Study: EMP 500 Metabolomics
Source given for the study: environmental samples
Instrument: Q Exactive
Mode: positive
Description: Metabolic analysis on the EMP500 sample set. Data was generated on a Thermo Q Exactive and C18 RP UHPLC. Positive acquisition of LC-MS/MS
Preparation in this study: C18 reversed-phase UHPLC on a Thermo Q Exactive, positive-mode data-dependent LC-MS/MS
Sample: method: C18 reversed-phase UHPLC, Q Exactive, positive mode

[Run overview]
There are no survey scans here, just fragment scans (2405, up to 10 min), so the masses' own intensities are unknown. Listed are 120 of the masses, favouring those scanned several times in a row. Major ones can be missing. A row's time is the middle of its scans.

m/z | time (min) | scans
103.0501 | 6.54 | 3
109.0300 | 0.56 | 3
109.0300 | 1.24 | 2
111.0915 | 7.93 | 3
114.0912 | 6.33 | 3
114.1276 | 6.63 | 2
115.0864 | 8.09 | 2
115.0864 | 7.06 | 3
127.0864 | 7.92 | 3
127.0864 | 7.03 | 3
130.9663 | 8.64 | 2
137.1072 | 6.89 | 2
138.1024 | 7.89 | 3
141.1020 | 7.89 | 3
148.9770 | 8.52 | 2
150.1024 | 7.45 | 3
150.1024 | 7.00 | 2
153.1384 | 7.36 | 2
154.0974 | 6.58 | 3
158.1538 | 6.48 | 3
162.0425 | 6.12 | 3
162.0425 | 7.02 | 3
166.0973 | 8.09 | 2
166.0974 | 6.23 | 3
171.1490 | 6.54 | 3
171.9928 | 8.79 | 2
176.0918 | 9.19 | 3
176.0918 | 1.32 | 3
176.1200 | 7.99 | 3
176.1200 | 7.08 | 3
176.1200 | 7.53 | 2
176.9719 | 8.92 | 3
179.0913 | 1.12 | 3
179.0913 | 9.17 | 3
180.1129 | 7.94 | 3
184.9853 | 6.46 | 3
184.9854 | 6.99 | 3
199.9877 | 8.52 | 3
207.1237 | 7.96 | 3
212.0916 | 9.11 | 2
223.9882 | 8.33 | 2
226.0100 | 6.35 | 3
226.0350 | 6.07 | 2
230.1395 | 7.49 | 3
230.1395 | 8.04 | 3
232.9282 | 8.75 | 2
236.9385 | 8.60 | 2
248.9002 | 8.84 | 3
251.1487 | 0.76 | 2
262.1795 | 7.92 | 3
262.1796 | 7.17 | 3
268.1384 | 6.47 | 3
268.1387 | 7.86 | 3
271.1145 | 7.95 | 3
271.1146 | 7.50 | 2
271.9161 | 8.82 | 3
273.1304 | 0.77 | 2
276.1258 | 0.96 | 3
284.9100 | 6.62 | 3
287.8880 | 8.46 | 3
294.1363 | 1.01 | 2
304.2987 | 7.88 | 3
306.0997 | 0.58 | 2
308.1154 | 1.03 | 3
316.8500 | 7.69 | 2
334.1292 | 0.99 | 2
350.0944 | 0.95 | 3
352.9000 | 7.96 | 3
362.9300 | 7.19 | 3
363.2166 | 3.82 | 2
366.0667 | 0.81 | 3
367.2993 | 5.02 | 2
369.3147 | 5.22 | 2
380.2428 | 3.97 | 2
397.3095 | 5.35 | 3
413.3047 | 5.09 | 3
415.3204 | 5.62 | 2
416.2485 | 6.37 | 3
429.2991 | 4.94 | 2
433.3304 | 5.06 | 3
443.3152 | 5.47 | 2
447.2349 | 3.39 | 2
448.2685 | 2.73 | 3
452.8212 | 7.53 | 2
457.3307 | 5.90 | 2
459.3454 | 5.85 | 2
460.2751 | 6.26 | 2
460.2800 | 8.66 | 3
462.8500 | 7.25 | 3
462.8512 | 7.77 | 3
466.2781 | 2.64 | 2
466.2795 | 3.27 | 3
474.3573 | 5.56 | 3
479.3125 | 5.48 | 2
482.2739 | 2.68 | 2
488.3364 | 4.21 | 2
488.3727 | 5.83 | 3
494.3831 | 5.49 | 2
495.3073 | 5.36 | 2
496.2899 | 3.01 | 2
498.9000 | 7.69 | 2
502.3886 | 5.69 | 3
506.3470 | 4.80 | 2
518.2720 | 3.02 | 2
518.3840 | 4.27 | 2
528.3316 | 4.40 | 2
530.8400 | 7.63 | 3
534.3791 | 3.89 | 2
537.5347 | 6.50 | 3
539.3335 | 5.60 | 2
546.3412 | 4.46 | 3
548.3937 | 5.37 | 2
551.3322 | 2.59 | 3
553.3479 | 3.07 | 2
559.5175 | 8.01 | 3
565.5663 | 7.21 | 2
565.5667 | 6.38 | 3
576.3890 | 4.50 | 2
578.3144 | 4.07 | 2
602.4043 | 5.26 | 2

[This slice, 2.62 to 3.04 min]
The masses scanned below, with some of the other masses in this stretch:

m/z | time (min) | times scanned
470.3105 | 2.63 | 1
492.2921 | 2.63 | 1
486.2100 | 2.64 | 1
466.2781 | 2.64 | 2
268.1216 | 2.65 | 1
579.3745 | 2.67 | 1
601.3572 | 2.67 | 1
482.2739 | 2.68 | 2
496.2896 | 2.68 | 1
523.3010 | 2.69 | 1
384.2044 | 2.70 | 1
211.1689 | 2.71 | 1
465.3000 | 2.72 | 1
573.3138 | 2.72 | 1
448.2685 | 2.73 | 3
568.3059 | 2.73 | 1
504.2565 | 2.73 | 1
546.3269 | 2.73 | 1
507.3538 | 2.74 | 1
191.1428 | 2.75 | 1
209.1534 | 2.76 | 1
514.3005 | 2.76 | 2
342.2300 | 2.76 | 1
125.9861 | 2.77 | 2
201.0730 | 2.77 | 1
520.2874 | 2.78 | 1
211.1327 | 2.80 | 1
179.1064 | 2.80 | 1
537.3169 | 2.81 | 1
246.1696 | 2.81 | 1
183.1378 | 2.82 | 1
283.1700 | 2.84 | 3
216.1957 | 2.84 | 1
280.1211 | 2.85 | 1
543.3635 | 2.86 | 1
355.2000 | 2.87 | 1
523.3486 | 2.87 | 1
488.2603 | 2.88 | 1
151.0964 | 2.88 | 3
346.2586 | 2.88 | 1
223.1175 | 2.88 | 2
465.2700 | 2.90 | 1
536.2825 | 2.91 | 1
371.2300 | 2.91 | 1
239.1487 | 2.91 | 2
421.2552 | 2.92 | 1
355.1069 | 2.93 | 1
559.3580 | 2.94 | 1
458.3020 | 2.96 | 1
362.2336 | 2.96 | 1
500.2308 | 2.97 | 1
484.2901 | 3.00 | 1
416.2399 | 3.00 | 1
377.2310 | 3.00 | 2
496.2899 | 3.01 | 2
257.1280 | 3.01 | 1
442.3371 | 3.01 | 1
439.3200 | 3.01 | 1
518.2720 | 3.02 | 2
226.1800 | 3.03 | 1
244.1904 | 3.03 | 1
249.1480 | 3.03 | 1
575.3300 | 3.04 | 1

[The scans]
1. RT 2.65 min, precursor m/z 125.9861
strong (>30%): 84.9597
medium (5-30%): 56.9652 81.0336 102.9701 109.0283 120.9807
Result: Likely calcium adduct ion: CaC3H4NO2+.

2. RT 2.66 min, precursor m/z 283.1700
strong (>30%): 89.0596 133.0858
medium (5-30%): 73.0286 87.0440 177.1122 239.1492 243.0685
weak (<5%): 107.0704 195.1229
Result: By mass alone: 89.0596 C4H9O2+, 87.0440 C4H7O2+, 73.0286 C3H5O2+.

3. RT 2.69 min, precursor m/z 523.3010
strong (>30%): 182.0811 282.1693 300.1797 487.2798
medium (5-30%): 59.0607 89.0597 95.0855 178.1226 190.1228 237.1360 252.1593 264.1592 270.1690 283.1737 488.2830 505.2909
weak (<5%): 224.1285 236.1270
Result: Best ion formula, uncertain: C27H43N2O8+.
Fragment ions: m/z 505.2909 C27H41N2O7+ (H2O lost); m/z 487.2798 C27H39N2O6+ (2 H2O lost); m/z 300.1797 C15H26NO5+; m/z 282.1693 C15H24NO4+; m/z 270.1690 C14H24NO4+; m/z 264.1592 C15H22NO3+; m/z 252.1593 C14H22NO3+; m/z 237.1360 C13H19NO3+•; m/z 236.1270 C13H18NO3+; m/z 224.1285 C12H18NO3+; m/z 190.1228 C12H16NO+; m/z 182.0811 C9H12NO3+; m/z 178.1226 C11H16NO+; m/z 95.0855 C7H11+; m/z 59.0607 C2H7N2+

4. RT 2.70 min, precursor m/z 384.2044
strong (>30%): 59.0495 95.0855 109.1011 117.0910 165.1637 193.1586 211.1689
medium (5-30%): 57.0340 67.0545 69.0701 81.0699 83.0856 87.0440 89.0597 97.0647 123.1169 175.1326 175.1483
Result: Ranked ion formulas (unconfirmed): C16H34NO7S+ 0.35. By mass alone: 165.1637 C12H21+, 123.1169 C9H15+, 117.0910 C6H13O2+, 109.1011 C8H13+, 95.0855 C7H11+, 89.0597 C4H9O2+, 87.0440 C4H7O2+, 83.0856 C6H11+, 81.0699 C6H9+, 69.0701 C5H9+, 67.0545 C5H7+, 59.0495 C3H7O+, 57.0340 C3H5O+.

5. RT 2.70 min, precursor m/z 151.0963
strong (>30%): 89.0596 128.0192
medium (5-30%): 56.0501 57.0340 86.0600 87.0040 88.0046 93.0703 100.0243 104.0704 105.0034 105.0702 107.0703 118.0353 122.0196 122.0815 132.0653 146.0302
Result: Tentatively Triethylene glycol, OCCOCCOCCO (C6H14O4, [M+H]+). Some main peaks are unassigned, so the spectrum may be mixed.

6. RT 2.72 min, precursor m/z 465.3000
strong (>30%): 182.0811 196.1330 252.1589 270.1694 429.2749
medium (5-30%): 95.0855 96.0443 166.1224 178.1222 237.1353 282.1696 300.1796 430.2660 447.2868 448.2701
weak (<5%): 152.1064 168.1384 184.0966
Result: By mass alone: 96.0443 C5H6NO+, 95.0855 C7H11+.

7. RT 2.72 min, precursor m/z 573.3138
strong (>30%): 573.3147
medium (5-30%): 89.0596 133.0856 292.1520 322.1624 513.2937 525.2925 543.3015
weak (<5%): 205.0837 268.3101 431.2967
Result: C29H46N2NaO8+; most likely C29H46N2O8 as [M+Na]+. No structure assigned. This ion alone may not settle the call.
Fragment ions: m/z 573.3147 precursor; m/z 543.3015 C28H44N2NaO7+ (CH2O lost); m/z 525.2925 C28H42N2NaO6+ (CH4O2 lost); m/z 513.2937 C27H42N2NaO6+ (C2H4O2 lost); m/z 322.1624 C15H25NNaO5+; m/z 292.1520 C14H23NNaO4+; m/z 205.0837 C10H14NaO3+

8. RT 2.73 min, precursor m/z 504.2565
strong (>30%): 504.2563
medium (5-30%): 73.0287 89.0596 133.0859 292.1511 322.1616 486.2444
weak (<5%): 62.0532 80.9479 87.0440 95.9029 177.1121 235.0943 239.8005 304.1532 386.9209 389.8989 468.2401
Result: C25H39NNaO8+; most likely C25H39NO8 as [M+Na]+. No structure assigned.
Fragment ions: m/z 504.2563 precursor; m/z 486.2444 C25H37NNaO7+ (H2O lost); m/z 322.1616 C15H25NNaO5+ (C10H14O3 lost); m/z 292.1511 C14H23NNaO4+; m/z 235.0943 C11H16NaO4+; m/z 177.1121 C8H17O4+; m/z 133.0859 C6H13O3+; m/z 89.0596 C4H9O2+; m/z 87.0440 C4H7O2+; m/z 73.0287 C3H5O2+

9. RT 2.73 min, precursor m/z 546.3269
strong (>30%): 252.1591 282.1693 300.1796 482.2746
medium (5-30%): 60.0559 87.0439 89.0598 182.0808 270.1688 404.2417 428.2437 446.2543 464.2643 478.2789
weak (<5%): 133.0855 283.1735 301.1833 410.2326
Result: C28H44N5O6+; most likely C28H43N5O6 as [M+H]+. No structure assigned. This scan alone may not settle the call.
Fragment ions: m/z 482.2746 C26H36N5O4+; m/z 464.2643 C26H34N5O3+; m/z 300.1796 C15H26NO5+; m/z 282.1693 C15H24NO4+; m/z 252.1591 C14H22NO3+; m/z 182.0808 C9H12NO3+; m/z 87.0439 C4H7O2+

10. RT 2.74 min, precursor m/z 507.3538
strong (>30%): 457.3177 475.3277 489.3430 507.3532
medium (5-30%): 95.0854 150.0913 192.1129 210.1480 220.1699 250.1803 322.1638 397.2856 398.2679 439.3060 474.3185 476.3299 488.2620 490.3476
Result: C27H47N4O5+; most likely C27H46N4O5 as [M+H]+. No structure assigned.
Fragment ions: m/z 507.3532 precursor; m/z 489.3430 C27H45N4O4+ (H2O lost); m/z 475.3277 C26H43N4O4+ (CH4O lost); m/z 474.3185 C26H42N4O4+•; m/z 457.3177 C26H41N4O3+; m/z 439.3060 C26H39N4O2+; m/z 398.2679 C25H36NO3+; m/z 397.2856 C25H37N2O2+; m/z 322.1638 C17H24NO5+ (C10H23N3 lost); m/z 250.1803 C15H24NO2+; m/z 220.1699 C14H22NO+; m/z 210.1480 C12H20NO2+; m/z 192.1129 C10H14N3O+; m/z 150.0913 C9H12NO+; m/z 95.0854 C7H11+

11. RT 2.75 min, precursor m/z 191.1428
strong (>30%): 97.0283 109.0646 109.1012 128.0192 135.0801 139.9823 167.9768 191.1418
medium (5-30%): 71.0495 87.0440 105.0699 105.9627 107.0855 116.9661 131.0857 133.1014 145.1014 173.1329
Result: Best ion formula, uncertain: C13H19O+.
Fragment ions: m/z 191.1418 precursor; m/z 173.1329 C13H17+ (H2O lost); m/z 145.1014 C11H13+ (C2H6O lost); m/z 135.0801 C9H11O+ (C4H8 lost); m/z 133.1014 C10H13+ (C3H6O lost); m/z 131.0857 C10H11+ (C3H8O lost); m/z 109.1012 C8H13+ (C5H6O lost); m/z 109.0646 C7H9O+ (C6H10 lost); m/z 107.0855 C8H11+ (C5H8O lost); m/z 105.0699 C8H9+ (C5H10O lost); m/z 71.0495 C4H7O+ (C9H12 lost)

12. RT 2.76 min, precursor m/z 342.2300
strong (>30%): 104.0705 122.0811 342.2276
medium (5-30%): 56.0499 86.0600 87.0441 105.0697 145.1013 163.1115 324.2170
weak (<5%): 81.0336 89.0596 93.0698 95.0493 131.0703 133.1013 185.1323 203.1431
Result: By mass alone: 122.0811 C4H12NO3+, 105.0697 C8H9+, 104.0705 C4H10NO2+, 87.0441 C4H7O2+, 86.0600 C4H8NO+, 56.0499 C3H6N+.

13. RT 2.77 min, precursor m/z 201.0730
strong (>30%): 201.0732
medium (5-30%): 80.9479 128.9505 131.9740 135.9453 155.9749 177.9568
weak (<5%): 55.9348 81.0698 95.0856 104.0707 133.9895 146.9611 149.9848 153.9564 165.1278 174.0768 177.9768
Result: Reads as inorganic or metal-containing ion.

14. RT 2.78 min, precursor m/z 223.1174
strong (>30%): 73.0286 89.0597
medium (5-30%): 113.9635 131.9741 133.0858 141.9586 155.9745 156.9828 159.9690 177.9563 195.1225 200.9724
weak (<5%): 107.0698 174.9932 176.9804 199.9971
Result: Tentatively 2-[2-[2-(2-hydroxyethoxy)ethoxy]ethoxy]ethyl formate, O=COCCOCCOCCOCCO (C9H18O6, [M+H]+).
Ranked candidates for C9H18O6 [M+H]+: 2-[2-[2-(2-hydroxyethoxy)ethoxy]ethoxy]ethyl formate, O=COCCOCCOCCOCCO (51%); not listed (49%)
Fragment ions: m/z 195.1225 C8H19O5+ (CO lost); m/z 133.0858 C6H13O3+ (C3H6O3 lost); m/z 89.0597 C4H9O2+ (C5H10O4 lost); m/z 73.0286 C3H5O2+ (C6H14O4 lost)

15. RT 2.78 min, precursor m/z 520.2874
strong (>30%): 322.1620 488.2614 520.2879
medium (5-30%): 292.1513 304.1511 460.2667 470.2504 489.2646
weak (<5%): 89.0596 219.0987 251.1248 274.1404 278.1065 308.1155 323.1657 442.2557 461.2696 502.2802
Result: Neutral losses: CH4O to 488.2614, C2H4O2 to 460.2667.

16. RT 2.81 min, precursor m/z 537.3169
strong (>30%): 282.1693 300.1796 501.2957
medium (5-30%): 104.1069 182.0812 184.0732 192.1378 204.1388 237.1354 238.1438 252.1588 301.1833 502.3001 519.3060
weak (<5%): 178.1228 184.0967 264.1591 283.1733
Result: Neutral losses: H2O to 519.3060, 2 H2O to 501.2957. By mass alone: 104.1069 C5H14NO+.

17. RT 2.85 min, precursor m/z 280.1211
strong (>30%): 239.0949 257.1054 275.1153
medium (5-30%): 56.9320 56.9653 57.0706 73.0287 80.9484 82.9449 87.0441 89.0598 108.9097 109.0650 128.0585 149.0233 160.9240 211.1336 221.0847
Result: By mass alone: 109.0650 C7H9O+, 89.0598 C4H9O2+, 87.0441 C4H7O2+, 73.0287 C3H5O2+, 57.0706 C4H9+.

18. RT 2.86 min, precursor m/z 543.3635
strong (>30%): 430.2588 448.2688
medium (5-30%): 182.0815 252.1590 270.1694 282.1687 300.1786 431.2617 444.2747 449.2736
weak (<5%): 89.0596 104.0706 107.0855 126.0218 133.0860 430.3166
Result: Best ion formula, uncertain: C28H51N2O8+.
Fragment ions: m/z 448.2688 C25H38NO6+; m/z 444.2747 C26H38NO5+; m/z 430.2588 C25H36NO5+; m/z 282.1687 C15H24NO4+; m/z 270.1694 C14H24NO4+; m/z 252.1590 C14H22NO3+; m/z 182.0815 C9H12NO3+

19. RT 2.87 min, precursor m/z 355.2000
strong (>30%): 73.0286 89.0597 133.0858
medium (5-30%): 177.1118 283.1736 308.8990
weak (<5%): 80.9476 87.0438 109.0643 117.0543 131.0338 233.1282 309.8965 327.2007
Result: Ranked ion formulas (unconfirmed): C17H33NaO4P+ 0.19. By mass alone: 89.0597 C4H9O2+, 73.0286 C3H5O2+.

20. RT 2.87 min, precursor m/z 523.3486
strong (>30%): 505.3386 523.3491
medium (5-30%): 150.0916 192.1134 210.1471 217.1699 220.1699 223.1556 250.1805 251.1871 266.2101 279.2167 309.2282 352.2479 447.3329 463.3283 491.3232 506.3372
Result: C27H47N4O6+; most likely C27H46N4O6 as [M+H]+. No structure assigned.
Fragment ions: m/z 523.3491 precursor; m/z 505.3386 C27H45N4O5+ (H2O lost); m/z 491.3232 C26H43N4O5+ (CH4O lost); m/z 463.3283 C25H43N4O4+ (C2H4O2 lost); m/z 447.3329 C25H43N4O3+ (C2H4O3 lost); m/z 352.2479 C20H34NO4+ (C7H13N3O2 lost); m/z 251.1871 C13H23N4O+; m/z 250.1805 C15H24NO2+; m/z 223.1556 C11H19N4O+; m/z 220.1699 C14H22NO+; m/z 217.1699 C14H21N2+; m/z 210.1471 C10H18N4O+•; m/z 192.1134 C10H14N3O+; m/z 150.0916 C9H12NO+

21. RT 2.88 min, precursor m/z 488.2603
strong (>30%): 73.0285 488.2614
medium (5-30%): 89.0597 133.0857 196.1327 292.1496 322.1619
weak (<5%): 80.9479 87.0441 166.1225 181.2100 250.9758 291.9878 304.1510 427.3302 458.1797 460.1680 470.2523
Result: Best ion formula, uncertain: C25H39NNaO7+. This ion alone may not settle the call.
Fragment ions: m/z 488.2614 precursor; m/z 470.2523 C25H37NNaO6+ (H2O lost); m/z 322.1619 C15H25NNaO5+ (C10H14O2 lost); m/z 304.1510 C15H23NNaO4+ (C10H16O3 lost); m/z 196.1327 C11H18NO2+; m/z 166.1225 C10H16NO+; m/z 87.0441 C4H7O2+; m/z 73.0285 C3H5O2+

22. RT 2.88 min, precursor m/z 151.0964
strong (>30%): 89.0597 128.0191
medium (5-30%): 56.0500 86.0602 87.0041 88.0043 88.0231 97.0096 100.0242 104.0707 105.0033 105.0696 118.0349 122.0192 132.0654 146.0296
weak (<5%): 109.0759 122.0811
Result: C6H15O4+; most likely C6H14O4 as [M+H]+. No structure assigned. Some main peaks are unassigned, so the spectrum may be mixed.

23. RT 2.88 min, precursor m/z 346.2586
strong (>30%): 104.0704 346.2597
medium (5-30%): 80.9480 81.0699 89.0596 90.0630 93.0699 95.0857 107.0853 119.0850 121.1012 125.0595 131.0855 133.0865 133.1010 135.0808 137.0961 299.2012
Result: Best ion formula, uncertain: C18H36NO5+.
Fragment ions: m/z 346.2597 precursor; m/z 137.0961 C9H13O+; m/z 135.0808 C9H11O+; m/z 133.1010 C10H13+; m/z 131.0855 C10H11+; m/z 125.0595 C7H9O2+; m/z 121.1012 C9H13+; m/z 119.0850 C9H11+; m/z 107.0853 C8H11+; m/z 104.0704 C4H10NO2+; m/z 95.0857 C7H11+; m/z 93.0699 C7H9+; m/z 81.0699 C6H9+

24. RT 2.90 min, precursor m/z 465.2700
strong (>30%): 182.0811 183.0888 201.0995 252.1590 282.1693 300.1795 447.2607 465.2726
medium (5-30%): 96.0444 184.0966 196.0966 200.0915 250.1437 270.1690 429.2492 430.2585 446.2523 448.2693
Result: Best ion formula, uncertain: C23H37N4O6+.
Fragment ions: m/z 465.2726 precursor; m/z 448.2693 C23H36N4O5+•; m/z 447.2607 C23H35N4O5+ (H2O lost); m/z 446.2523 C23H34N4O5+•; m/z 430.2585 C23H34N4O4+•; m/z 429.2492 C23H33N4O4+ (2 H2O lost); m/z 300.1795 C15H26NO5+ (C8H11N3O lost); m/z 282.1693 C15H24NO4+ (C8H13N3O2 lost); m/z 270.1690 C14H24NO4+ (C9H13N3O2 lost); m/z 252.1590 C14H22NO3+; m/z 250.1437 C14H20NO3+; m/z 200.0915 C9H14NO4+; m/z 196.0966 C10H14NO3+; m/z 184.0966 C9H14NO3+; m/z 183.0888 C9H13NO3+•; m/z 182.0811 C9H12NO3+; m/z 96.0444 C5H6NO+

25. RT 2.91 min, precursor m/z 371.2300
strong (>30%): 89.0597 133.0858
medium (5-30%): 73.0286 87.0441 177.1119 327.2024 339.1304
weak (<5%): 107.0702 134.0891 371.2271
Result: Likely Octaethylene glycol, OCCOCCOCCOCCOCCOCCOCCOCCO or a close isomer (C16H34O9, [M+H]+).
Ranked candidates for C16H34O9 [M+H]+: Octaethylene glycol, OCCOCCOCCOCCOCCOCCOCCOCCO (46%); not listed (54%)
Fragment ions: m/z 371.2271 precursor; m/z 327.2024 C14H31O8+ (C2H4O lost); m/z 177.1119 C8H17O4+ (C8H18O5 lost); m/z 133.0858 C6H13O3+; m/z 89.0597 C4H9O2+; m/z 87.0441 C4H7O2+; m/z 73.0286 C3H5O2+

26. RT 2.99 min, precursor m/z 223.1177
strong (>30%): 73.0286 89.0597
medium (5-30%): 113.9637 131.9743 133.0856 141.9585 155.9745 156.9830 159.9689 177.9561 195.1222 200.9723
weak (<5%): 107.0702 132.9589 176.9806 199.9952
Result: Tentatively 2-[2-[2-(2-hydroxyethoxy)ethoxy]ethoxy]ethyl formate, O=COCCOCCOCCOCCO (C9H18O6, [M+H]+).
Ranked candidates for C9H18O6 [M+H]+: 2-[2-[2-(2-hydroxyethoxy)ethoxy]ethoxy]ethyl formate, O=COCCOCCOCCOCCO (51%); not listed (49%)
Fragment ions: m/z 195.1222 C8H19O5+ (CO lost); m/z 133.0856 C6H13O3+ (C3H6O3 lost); m/z 89.0597 C4H9O2+ (C5H10O4 lost); m/z 73.0286 C3H5O2+ (C6H14O4 lost)

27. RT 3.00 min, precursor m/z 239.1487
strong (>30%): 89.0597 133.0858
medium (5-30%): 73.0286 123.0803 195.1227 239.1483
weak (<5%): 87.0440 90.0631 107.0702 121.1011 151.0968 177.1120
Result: Ion formula C10H23O6+; adduct and structure open.
Fragment ions: m/z 239.1483 precursor; m/z 195.1227 C8H19O5+ (C2H4O lost); m/z 177.1120 C8H17O4+ (C2H6O2 lost); m/z 133.0858 C6H13O3+ (C4H10O3 lost); m/z 123.0803 C8H11O+; m/z 89.0597 C4H9O2+ (C6H14O4 lost); m/z 87.0440 C4H7O2+; m/z 73.0286 C3H5O2+

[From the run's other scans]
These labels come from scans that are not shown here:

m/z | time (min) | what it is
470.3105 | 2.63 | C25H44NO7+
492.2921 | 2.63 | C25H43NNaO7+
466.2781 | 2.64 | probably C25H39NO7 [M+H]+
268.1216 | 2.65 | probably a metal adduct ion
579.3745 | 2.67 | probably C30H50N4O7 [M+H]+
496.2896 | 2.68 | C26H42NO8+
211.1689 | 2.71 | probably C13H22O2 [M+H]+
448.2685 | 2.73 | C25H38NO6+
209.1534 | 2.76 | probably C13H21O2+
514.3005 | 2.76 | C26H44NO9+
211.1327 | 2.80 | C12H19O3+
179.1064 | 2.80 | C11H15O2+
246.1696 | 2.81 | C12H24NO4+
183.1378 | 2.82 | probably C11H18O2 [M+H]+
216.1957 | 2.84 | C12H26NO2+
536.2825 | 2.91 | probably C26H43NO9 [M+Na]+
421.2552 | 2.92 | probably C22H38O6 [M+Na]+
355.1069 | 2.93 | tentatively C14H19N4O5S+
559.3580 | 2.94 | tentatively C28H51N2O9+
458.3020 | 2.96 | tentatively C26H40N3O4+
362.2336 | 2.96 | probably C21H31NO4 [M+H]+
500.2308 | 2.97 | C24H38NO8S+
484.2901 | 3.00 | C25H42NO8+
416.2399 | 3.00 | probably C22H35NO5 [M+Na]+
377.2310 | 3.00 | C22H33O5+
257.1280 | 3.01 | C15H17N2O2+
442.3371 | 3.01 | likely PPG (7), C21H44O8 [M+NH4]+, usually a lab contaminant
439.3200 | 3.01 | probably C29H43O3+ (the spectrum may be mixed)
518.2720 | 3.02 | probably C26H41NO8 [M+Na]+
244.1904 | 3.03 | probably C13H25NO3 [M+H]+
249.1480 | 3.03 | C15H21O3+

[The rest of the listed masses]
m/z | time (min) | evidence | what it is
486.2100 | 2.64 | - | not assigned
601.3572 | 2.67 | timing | probably [M+Na]+ of the molecule that gives 579.3745 (C30H50N4O7)
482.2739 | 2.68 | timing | probably [M+H]+ of the molecule that gives 504.2565 (C25H39NO8)
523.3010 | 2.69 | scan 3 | tentatively C27H43N2O8+
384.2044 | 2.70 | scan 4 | not assigned
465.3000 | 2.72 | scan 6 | not assigned
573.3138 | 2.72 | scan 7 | probably C29H46N2O8 [M+Na]+
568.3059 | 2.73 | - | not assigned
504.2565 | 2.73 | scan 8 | probably C25H39NO8 [M+Na]+
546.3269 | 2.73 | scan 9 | probably C28H43N5O6 [M+H]+
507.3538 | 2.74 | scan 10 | probably C27H46N4O5 [M+H]+
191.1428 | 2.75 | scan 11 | tentatively C13H19O+
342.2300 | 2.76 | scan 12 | not assigned
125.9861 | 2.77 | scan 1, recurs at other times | probably a calcium adduct ion (perhaps background, or a peak's tail)
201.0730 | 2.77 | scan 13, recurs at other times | probably an inorganic or metal-containing ion (perhaps background, or a peak's tail)
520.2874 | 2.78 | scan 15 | not assigned
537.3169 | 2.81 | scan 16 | not assigned
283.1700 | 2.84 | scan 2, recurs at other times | not assigned (perhaps background, or a peak's tail)
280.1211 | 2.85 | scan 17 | not assigned
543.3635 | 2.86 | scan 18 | tentatively C28H51N2O8+
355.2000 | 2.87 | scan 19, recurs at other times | not assigned (perhaps background, or a peak's tail)
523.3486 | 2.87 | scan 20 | probably C27H46N4O6 [M+H]+
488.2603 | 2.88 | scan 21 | tentatively C25H39NNaO7+
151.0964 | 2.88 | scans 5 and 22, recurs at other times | tentatively Triethylene glycol, C6H14O4 [M+H]+ (the spectrum may be mixed), usually a lab contaminant (perhaps background, or a peak's tail)
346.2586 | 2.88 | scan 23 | tentatively C18H36NO5+
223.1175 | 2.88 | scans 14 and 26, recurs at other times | tentatively 2-[2-[2-(2-hydroxyethoxy)ethoxy]ethoxy]ethyl formate, C9H18O6 [M+H]+, usually a lab contaminant (perhaps background, or a peak's tail)
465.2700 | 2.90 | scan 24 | tentatively C23H37N4O6+
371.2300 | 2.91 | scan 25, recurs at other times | likely Octaethylene glycol or an isomer, C16H34O9 [M+H]+, usually a lab contaminant (perhaps background, or a peak's tail)
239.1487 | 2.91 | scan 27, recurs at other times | C10H23O6+ (perhaps background, or a peak's tail)
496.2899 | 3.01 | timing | probably [M+H]+ of the molecule that gives 518.2720 (C26H41NO8)
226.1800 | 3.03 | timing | probably [M+H-H2O]+ of the molecule that gives 244.1904 (C13H25NO3)
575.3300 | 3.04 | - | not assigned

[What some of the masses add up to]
- At 2.67 min, 2 masses probably come from one molecule, C30H50N4O7: 579.3745 [M+H]+ and 601.3572 [M+Na]+.
- At 2.73 min, 2 masses probably come from one molecule, C25H39NO8: 504.2565 [M+Na]+ and 482.2739 [M+H]+.
- At 3.02 min, 2 masses probably come from one molecule, C26H41NO8: 518.2720 [M+Na]+ and 496.2899 [M+H]+.
- At 3.03 min, 2 masses probably come from one molecule, C13H25NO3: 244.1904 [M+H]+ and 226.1800 [M+H-H2O]+.